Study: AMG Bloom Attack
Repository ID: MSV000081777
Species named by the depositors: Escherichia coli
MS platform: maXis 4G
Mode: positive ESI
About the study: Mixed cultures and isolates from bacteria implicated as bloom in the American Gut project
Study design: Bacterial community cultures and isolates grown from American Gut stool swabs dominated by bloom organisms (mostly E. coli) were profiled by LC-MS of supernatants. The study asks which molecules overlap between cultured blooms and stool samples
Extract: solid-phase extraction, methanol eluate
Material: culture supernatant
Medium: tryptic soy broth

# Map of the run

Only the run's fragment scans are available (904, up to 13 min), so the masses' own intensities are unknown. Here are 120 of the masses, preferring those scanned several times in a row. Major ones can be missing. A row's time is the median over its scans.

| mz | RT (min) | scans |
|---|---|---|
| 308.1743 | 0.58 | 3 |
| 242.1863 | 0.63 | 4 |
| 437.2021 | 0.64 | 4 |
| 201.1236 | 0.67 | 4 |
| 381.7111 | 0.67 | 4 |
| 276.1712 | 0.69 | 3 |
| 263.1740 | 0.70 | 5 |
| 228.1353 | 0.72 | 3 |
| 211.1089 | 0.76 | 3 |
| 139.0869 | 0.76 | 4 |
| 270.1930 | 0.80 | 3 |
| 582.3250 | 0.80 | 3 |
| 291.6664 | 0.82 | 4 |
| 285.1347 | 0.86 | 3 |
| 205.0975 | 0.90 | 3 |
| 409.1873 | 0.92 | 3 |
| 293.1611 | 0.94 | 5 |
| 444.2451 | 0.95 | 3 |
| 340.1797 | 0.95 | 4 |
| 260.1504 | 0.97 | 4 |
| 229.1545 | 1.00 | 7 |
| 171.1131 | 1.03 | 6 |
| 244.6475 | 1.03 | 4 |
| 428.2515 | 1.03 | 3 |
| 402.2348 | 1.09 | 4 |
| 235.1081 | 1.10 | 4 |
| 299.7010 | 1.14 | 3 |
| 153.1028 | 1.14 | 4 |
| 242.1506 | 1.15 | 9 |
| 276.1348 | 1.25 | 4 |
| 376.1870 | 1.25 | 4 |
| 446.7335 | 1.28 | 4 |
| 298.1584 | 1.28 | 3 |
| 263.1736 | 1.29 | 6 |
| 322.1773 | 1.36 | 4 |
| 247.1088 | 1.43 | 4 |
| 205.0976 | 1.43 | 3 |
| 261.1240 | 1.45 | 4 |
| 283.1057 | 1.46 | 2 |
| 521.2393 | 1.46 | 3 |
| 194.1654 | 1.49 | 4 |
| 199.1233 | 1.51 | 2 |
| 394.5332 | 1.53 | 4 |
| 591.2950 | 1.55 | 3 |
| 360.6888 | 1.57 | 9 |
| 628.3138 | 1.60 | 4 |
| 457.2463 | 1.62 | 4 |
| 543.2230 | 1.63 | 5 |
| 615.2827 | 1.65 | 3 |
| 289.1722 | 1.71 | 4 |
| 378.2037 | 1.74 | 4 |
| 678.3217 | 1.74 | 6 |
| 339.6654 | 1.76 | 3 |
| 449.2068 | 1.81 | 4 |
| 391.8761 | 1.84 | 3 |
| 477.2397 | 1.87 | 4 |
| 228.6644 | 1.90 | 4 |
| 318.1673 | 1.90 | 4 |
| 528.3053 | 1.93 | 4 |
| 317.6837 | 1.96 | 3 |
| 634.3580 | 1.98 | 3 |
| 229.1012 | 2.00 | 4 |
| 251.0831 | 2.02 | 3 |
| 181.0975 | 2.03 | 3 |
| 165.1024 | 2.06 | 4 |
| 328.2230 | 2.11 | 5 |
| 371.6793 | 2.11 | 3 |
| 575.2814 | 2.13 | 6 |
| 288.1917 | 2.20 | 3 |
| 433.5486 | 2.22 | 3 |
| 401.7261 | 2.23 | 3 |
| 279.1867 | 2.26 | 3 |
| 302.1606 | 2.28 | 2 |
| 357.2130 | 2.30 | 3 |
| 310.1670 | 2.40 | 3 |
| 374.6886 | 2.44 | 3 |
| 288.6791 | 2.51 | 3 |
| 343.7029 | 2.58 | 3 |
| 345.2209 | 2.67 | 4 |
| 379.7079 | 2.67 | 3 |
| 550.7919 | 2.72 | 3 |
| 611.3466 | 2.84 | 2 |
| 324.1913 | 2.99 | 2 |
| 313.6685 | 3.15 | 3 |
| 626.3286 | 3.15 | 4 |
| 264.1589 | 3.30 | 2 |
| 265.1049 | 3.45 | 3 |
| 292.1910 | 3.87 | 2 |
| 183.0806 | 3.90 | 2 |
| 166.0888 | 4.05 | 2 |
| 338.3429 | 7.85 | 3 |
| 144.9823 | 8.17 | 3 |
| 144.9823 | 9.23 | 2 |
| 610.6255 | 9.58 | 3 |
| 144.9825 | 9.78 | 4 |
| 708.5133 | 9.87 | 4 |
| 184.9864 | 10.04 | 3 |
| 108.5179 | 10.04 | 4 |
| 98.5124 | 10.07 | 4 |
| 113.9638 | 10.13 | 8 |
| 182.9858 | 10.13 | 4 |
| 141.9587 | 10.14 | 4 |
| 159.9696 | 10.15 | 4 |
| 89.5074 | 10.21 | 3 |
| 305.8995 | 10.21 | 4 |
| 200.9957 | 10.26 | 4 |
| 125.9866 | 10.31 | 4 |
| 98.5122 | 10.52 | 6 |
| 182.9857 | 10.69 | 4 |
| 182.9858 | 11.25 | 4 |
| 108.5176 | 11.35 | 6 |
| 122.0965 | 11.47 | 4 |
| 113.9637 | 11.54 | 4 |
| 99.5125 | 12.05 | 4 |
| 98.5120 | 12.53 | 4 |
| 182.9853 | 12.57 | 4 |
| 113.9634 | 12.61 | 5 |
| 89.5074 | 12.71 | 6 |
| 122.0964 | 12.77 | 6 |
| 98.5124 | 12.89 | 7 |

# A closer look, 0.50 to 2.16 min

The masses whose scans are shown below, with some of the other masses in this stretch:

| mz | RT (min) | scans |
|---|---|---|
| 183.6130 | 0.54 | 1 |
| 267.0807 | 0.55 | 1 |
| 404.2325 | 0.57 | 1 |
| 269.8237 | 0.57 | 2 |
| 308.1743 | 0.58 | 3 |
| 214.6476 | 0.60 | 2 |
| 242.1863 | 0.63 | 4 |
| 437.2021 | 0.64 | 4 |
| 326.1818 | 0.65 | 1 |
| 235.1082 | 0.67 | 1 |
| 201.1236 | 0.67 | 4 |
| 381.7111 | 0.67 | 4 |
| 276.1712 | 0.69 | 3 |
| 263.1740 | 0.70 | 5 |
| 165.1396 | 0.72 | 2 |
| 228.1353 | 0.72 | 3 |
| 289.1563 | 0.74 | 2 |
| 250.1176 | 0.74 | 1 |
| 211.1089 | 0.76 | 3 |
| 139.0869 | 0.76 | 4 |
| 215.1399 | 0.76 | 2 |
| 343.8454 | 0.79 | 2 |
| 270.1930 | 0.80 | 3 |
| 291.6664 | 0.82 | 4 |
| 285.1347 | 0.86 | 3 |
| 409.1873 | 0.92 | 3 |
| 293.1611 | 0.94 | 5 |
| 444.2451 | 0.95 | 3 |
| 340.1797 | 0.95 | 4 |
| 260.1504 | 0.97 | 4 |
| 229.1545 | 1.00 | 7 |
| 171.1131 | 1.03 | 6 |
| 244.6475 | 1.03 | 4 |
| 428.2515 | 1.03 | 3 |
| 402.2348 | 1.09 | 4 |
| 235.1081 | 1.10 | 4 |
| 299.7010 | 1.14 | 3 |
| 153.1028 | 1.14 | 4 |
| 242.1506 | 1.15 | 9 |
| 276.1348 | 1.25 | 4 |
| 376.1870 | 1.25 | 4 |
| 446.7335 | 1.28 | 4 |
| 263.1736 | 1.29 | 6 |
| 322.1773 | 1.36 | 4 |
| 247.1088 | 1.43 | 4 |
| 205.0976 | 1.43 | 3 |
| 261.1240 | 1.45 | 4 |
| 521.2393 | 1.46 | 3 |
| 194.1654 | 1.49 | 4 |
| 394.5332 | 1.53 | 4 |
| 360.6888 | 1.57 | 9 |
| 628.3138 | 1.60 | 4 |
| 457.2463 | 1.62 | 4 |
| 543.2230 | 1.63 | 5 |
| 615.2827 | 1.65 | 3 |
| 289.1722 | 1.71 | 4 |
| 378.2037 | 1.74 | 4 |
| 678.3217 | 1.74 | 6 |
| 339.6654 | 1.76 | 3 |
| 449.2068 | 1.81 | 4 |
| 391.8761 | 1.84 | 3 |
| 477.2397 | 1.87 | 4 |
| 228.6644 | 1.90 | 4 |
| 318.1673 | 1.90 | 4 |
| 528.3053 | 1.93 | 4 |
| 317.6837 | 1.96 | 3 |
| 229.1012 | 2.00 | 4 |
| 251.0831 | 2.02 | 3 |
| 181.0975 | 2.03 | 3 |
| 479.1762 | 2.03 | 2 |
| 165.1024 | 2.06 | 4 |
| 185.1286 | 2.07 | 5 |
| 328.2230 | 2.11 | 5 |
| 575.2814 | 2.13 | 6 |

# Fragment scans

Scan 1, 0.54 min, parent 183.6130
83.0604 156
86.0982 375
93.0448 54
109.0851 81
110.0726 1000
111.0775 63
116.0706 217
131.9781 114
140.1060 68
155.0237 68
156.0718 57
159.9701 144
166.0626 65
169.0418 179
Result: No confident match or formula.

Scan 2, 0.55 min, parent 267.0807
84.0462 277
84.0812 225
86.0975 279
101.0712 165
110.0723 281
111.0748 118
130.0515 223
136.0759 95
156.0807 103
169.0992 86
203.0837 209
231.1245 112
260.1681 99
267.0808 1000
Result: Low-mass fragments fit 156.0807 C11H10N+, 101.0712 C4H9N2O+, 86.0975 C5H12N+, 84.0812 C5H10N+. Possible markers: 86.0975 (leucine or isoleucine immonium), 84.0812 (lysine or pipecolate immonium).

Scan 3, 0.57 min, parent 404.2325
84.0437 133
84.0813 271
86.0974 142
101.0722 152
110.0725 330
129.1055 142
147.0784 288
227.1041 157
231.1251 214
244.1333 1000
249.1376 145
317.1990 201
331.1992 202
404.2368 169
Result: Low-mass fragments fit 101.0722 C4H9N2O+, 86.0974 C5H12N+, 84.0813 C5H10N+. Possible markers: 84.0813 (lysine or pipecolate immonium).

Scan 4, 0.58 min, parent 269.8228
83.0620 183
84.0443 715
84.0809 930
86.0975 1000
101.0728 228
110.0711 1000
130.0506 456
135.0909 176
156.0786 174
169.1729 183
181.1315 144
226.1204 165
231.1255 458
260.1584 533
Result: No annotation.

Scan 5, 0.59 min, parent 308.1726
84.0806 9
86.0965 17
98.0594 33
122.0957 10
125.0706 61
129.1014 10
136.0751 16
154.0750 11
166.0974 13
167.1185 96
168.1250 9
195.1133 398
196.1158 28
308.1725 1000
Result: Assigned product ions: 195.1133 C10H15N2O2+, 167.1185 C9H15N2O+, 125.0706 C6H9N2O+, 98.0594 C5H8NO+. C14H22N5O3+; most likely C14H21N5O3 as [M+H]+. No structure assigned. Estimated probability 0.82.

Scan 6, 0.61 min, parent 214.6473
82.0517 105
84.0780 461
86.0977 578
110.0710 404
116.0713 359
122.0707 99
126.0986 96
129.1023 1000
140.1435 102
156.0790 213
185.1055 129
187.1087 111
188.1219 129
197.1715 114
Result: No confident match or formula.

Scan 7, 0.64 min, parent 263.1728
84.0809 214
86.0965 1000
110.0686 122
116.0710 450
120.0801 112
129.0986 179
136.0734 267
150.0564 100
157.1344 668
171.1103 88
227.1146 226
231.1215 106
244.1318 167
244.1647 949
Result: Low-mass fragments fit 157.1344 C8H17N2O+, 116.0710 C5H10NO2+, 86.0965 C5H12N+, 84.0809 C5H10N+. Possible markers: 86.0965 (leucine or isoleucine immonium), 84.0809 (lysine or pipecolate immonium).

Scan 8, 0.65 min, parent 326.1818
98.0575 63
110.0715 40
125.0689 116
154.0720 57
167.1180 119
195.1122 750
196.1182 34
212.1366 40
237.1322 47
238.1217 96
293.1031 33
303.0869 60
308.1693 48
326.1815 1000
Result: Tentative composition C14H24N5O4+. Estimated probability 0.69.

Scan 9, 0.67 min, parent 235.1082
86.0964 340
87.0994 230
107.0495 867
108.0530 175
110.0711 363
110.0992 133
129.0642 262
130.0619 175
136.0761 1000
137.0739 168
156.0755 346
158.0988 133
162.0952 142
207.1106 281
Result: Tentative formulas, best first: C12H15N2O3+, score 0.80. If right, neutral C12H14N2O3, [M+H]+. Under C12H15N2O3+: peaks explained: 207.1106 C11H15N2O2+, 136.0761 C8H10NO+, 129.0642 C5H9N2O2+, 107.0495 C7H7O+.

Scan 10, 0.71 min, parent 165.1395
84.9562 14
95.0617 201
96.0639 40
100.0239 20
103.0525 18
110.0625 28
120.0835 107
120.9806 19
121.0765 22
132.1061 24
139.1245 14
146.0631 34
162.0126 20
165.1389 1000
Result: Composition C10H17N2+; not identified further. This scan alone may not settle the call.

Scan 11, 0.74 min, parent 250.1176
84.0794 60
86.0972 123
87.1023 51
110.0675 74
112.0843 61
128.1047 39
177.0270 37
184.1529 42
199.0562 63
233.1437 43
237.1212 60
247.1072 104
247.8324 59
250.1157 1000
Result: Composition C10H17N3NaO3+; not identified further. This ion alone may not settle the call.

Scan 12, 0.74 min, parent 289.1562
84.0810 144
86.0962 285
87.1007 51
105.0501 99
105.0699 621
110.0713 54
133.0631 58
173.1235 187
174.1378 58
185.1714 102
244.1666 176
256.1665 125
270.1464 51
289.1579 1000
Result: Low-mass fragments fit 105.0699 C8H9+, 86.0962 C5H12N+, 84.0810 C5H10N+. Possible markers: 86.0962 (leucine or isoleucine immonium), 84.0810 (lysine or pipecolate immonium).

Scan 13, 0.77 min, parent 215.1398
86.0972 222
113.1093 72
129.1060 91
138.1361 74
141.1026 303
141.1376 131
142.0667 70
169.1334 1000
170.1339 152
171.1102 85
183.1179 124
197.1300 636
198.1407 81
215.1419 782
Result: Losses from the precursor: H2O to 197.1300, CH2O2 to 169.1334, C2H2O3 to 141.1376, C5H7NO3 to 86.0972. Tentative formulas, best first: C10H19N2O3+, score 0.92. If right, neutral C10H18N2O3, [M+H]+. Under C10H19N2O3+: assigned product ions: 197.1300 C10H17N2O2+, 169.1334 C9H17N2O+, 141.1026 C7H13N2O+.

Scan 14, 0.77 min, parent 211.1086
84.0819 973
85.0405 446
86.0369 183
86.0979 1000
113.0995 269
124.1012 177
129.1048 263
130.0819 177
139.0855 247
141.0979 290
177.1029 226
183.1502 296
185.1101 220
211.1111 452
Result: Composition C10H15N2O3+; not identified further. This scan alone may not settle the call.

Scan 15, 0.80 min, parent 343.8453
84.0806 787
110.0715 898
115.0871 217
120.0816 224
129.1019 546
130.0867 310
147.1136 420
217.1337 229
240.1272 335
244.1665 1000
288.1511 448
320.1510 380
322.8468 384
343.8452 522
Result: Low-mass fragments fit 115.0871 C5H11N2O+, 84.0806 C5H10N+. Possible markers: 84.0806 (lysine or pipecolate immonium).

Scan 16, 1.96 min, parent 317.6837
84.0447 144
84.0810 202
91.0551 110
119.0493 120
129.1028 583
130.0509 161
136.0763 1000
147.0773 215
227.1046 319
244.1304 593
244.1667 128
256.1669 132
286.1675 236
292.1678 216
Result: Low-mass fragments fit 84.0810 C5H10N+, 84.0447 C4H6NO+. Possible markers: 84.0810 (lysine or pipecolate immonium).

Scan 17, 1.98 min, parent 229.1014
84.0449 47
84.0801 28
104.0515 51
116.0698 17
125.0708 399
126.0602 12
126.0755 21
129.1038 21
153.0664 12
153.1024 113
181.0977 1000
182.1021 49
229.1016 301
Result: Losses from the precursor: CH4S to 181.0977. Peaks explained: 181.0977 C9H13N2O2+, 153.1024 C8H13N2O+, 125.0708 C6H9N2O+, 104.0515 C4H10NS+. [M+H]+ of C10H16N2O2S; a weak lead is cyclo(methionylpropyl), CSCCC1NC(=O)C2CCCN2C1=O or something close to it. Estimated probability 0.60.

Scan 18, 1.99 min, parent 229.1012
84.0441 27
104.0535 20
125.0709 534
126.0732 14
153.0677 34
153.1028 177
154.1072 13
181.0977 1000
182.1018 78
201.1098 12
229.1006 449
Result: Losses from the precursor: CH4S to 181.0977. Assigned product ions: 181.0977 C9H13N2O2+, 153.1028 C8H13N2O+, 125.0709 C6H9N2O+. [M+H]+ of C10H16N2O2S; a weak lead is cyclo(methionylpropyl), CSCCC1NC(=O)C2CCCN2C1=O or something close to it. Estimated probability 0.60.

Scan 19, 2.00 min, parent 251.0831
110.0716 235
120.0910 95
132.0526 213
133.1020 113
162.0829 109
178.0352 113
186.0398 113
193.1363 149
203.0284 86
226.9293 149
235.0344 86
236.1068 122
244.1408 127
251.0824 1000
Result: Appears at about the same time as scan 17, and together they fit one molecule, C10H16N2O2S, as [M+H]+ there and [M+Na]+ here. The ion is then C10H16N2NaO2S+.

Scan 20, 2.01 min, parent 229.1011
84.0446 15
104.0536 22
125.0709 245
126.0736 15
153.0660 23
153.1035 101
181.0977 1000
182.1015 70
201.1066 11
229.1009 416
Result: Losses from the precursor: CH4S to 181.0977. Assigned ions: 181.0977 C9H13N2O2+, 153.1035 C8H13N2O+, 125.0709 C6H9N2O+. [M+H]+ of C10H16N2O2S; a weak lead is cyclo(methionylpropyl), CSCCC1NC(=O)C2CCCN2C1=O or something close to it. Estimated probability 0.60.

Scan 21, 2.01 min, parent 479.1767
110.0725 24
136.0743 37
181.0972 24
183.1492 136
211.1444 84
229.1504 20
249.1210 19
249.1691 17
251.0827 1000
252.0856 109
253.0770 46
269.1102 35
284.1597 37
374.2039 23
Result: Appears at about the same time as scan 17, and the two masses fit one molecule, C10H16N2O2S, as [M+H]+ there and [2M+Na]+ here. That would make the ion C20H32N4NaO4S2+.

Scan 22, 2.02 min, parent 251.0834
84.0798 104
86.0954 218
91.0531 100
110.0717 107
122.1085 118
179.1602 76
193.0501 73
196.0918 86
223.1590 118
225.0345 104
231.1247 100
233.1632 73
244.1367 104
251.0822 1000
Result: Elutes with scan 17, and the two masses fit one molecule, C10H16N2O2S, as [M+H]+ there and [M+Na]+ here. So this ion is probably C10H16N2NaO2S+.

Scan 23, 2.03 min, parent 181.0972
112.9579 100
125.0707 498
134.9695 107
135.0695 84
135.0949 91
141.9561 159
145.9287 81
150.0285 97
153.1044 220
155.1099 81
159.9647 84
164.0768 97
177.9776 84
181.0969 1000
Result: Composition C9H13N2O2+; not identified further. This scan alone may not settle the call.

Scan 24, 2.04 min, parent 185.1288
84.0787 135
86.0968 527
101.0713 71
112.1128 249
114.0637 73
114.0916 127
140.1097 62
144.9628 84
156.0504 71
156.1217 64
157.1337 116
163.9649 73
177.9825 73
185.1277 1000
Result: Losses from the precursor: CO to 157.1337. Fragments: 112.1128 C7H14N+, 86.0968 C5H12N+. Composition C9H17N2O2+; not identified further.

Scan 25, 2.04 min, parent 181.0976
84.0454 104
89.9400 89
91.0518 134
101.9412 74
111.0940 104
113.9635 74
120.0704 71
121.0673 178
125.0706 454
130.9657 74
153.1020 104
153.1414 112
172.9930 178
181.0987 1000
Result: Losses from the precursor: CO to 153.1020. Composition C9H13N2O2+; not identified further. This scan alone may not settle the call.

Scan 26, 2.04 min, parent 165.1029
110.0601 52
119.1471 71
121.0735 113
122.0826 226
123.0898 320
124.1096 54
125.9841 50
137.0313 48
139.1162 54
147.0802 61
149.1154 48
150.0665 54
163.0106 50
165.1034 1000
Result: Composition C9H13N2O+; not identified further. This scan alone may not settle the call.

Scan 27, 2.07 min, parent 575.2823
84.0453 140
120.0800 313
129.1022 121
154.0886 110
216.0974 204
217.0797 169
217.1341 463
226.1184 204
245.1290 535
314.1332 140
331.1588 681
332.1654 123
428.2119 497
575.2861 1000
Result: Peaks explained: 428.2119 C18H30N5O7+, 245.1290 C14H17N2O2+, 217.1341 C13H17N2O+, 120.0800 C8H10N+. Likely NC(=O)CCC(NC(=O)C1CCCN1C(=O)C1CCCN1C(=O)C(N)Cc1ccccc1)C(=O)NC(CO)C(=O)O or a close isomer (C27H38N6O8, [M+H]+). Estimated probability 0.72. Likely class: Polypeptides.

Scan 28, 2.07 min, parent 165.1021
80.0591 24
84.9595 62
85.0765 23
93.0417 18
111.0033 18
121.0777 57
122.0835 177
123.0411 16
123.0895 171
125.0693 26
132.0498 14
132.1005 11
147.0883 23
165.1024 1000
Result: Composition C9H13N2O+; not identified further. This scan alone may not settle the call.

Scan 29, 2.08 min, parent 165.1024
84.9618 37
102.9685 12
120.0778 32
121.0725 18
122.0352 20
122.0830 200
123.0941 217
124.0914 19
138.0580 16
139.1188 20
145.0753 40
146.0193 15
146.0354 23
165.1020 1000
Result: Composition C9H13N2O+; not identified further. This scan alone may not settle the call.

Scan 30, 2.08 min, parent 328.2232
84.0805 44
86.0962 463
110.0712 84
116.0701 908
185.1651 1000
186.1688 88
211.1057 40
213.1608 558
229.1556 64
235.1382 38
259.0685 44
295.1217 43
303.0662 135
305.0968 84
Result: C16H30N3O4+; most likely C16H29N3O4 as [M+H]+. No structure assigned. Estimated probability 0.96. Likely class: Carboxylic acids and derivatives.
Structure candidates for C16H29N3O4 [M+H]+, most likely first:
Val-Leu-Pro, CC(C)CC(NC(=O)C(N)C(C)C)C(=O)N1CCCC1C(=O)O (0.29)
Val-Ile-Pro, CCC(C)C(NC(=O)C(N)C(C)C)C(=O)N1CCCC1C(=O)O (0.14)
Ile-Val-Pro, CCC(C)C(N)C(=O)NC(C(=O)N1CCCC1C(=O)O)C(C)C (0.06)
Leu-Val-Pro, CC(C)CC(N)C(=O)NC(C(=O)N1CCCC1C(=O)O)C(C)C (0.05)
other (0.46)

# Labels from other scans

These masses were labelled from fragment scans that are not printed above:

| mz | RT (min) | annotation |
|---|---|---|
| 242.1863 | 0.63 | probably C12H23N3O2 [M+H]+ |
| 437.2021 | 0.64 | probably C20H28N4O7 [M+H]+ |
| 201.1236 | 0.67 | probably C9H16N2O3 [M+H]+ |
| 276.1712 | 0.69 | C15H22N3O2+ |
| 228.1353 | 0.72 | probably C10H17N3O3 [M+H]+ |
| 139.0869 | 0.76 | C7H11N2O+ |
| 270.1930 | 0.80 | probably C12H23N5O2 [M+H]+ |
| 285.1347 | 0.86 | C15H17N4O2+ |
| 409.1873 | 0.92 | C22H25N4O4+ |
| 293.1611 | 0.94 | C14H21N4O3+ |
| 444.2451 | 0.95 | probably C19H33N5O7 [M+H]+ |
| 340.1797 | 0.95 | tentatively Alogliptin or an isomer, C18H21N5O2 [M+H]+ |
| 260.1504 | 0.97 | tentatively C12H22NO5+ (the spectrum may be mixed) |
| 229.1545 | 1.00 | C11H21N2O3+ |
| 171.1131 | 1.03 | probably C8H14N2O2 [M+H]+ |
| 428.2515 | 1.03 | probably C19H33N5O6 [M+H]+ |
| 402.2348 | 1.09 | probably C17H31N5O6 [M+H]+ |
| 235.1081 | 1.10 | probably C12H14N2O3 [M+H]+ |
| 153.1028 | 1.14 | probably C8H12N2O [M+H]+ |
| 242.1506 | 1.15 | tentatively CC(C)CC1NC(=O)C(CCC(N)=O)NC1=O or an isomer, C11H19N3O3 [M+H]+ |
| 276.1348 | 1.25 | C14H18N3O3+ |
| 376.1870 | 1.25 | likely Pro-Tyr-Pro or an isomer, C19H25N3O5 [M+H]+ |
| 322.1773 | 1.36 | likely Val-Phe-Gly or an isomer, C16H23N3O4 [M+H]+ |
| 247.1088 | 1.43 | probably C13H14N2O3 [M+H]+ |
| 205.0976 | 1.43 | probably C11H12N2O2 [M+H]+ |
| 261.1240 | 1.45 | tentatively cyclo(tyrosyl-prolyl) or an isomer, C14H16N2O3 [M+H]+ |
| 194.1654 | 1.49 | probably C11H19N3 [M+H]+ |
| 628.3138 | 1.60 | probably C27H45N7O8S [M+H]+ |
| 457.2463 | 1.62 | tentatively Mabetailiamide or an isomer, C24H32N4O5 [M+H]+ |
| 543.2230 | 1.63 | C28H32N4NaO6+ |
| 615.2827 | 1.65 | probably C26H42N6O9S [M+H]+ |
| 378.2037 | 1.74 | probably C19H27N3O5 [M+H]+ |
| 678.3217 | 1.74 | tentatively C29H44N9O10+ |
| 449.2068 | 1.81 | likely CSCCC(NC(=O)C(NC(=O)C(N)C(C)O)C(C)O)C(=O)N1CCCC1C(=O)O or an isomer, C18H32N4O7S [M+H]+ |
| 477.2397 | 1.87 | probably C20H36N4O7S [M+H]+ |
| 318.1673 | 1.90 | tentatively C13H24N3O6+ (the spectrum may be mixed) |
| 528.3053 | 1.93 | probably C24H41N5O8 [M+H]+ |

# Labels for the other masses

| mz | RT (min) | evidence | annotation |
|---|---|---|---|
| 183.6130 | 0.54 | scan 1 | unassigned |
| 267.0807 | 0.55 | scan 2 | unassigned |
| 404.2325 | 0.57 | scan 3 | unassigned |
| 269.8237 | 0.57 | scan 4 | unassigned |
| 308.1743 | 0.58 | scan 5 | probably C14H21N5O3 [M+H]+ |
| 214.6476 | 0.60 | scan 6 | unassigned |
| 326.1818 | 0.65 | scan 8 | tentatively C14H24N5O4+ |
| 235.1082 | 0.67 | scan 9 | unassigned |
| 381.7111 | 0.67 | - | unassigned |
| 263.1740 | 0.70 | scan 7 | unassigned |
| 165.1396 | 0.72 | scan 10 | probably C10H17N2+ |
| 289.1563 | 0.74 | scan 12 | unassigned |
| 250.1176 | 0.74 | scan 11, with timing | probably [M+Na]+ of the molecule that gives 228.1353 (C10H17N3O3) |
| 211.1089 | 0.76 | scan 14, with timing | probably [M+H-NH3]+ of the molecule that gives 228.1353 (C10H17N3O3) |
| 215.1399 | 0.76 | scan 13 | unassigned |
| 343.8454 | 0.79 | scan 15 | unassigned |
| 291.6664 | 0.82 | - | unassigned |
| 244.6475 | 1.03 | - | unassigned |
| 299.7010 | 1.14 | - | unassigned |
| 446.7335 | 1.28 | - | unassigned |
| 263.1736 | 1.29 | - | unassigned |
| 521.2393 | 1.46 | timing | probably [2M+H]+ of the molecule that gives 261.1240 (tentatively cyclo(tyrosyl-prolyl) or an isomer) |
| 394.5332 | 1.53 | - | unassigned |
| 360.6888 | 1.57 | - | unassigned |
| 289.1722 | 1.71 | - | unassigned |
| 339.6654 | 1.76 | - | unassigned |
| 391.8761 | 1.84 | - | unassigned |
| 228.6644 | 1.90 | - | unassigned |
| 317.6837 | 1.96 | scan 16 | unassigned |
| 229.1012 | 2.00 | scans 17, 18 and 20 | tentatively cyclo(methionylpropyl) or an isomer, C10H16N2O2S [M+H]+ |
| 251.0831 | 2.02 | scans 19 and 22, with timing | probably [M+Na]+ of the molecule that gives 229.1012 (tentatively cyclo(methionylpropyl) or an isomer) |
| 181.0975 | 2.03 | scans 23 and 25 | probably C9H13N2O2+ |
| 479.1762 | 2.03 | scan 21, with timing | probably [2M+Na]+ of the molecule that gives 229.1012 (tentatively cyclo(methionylpropyl) or an isomer) |
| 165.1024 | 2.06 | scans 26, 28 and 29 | probably C9H13N2O+ |
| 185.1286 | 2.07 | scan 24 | probably C9H17N2O2+ |
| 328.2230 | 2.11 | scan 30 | probably C16H29N3O4 [M+H]+ |
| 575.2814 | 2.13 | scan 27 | likely NC(=O)CCC(NC(=O)C1CCCN1C(=O)C1CCCN1C(=O)C(N)Cc1ccccc1)C(=O)NC(CO)C(=O)O or an isomer, C27H38N6O8 [M+H]+ |

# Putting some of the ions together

- At 0.72 min, 3 masses probably come from one molecule, C10H17N3O3: 228.1353 [M+H]+, 250.1176 [M+Na]+ and 211.1089 [M+H-NH3]+.
- At 1.45 min, 2 masses probably come from one molecule, tentatively cyclo(tyrosyl-prolyl) or an isomer (C14H16N2O3): 261.1240 [M+H]+ and 521.2393 [2M+H]+.
- At 2.00 min, 3 masses probably come from one molecule, tentatively cyclo(methionylpropyl) or an isomer (C10H16N2O2S): 229.1012 [M+H]+, 251.0831 [M+Na]+ and 479.1762 [2M+Na]+.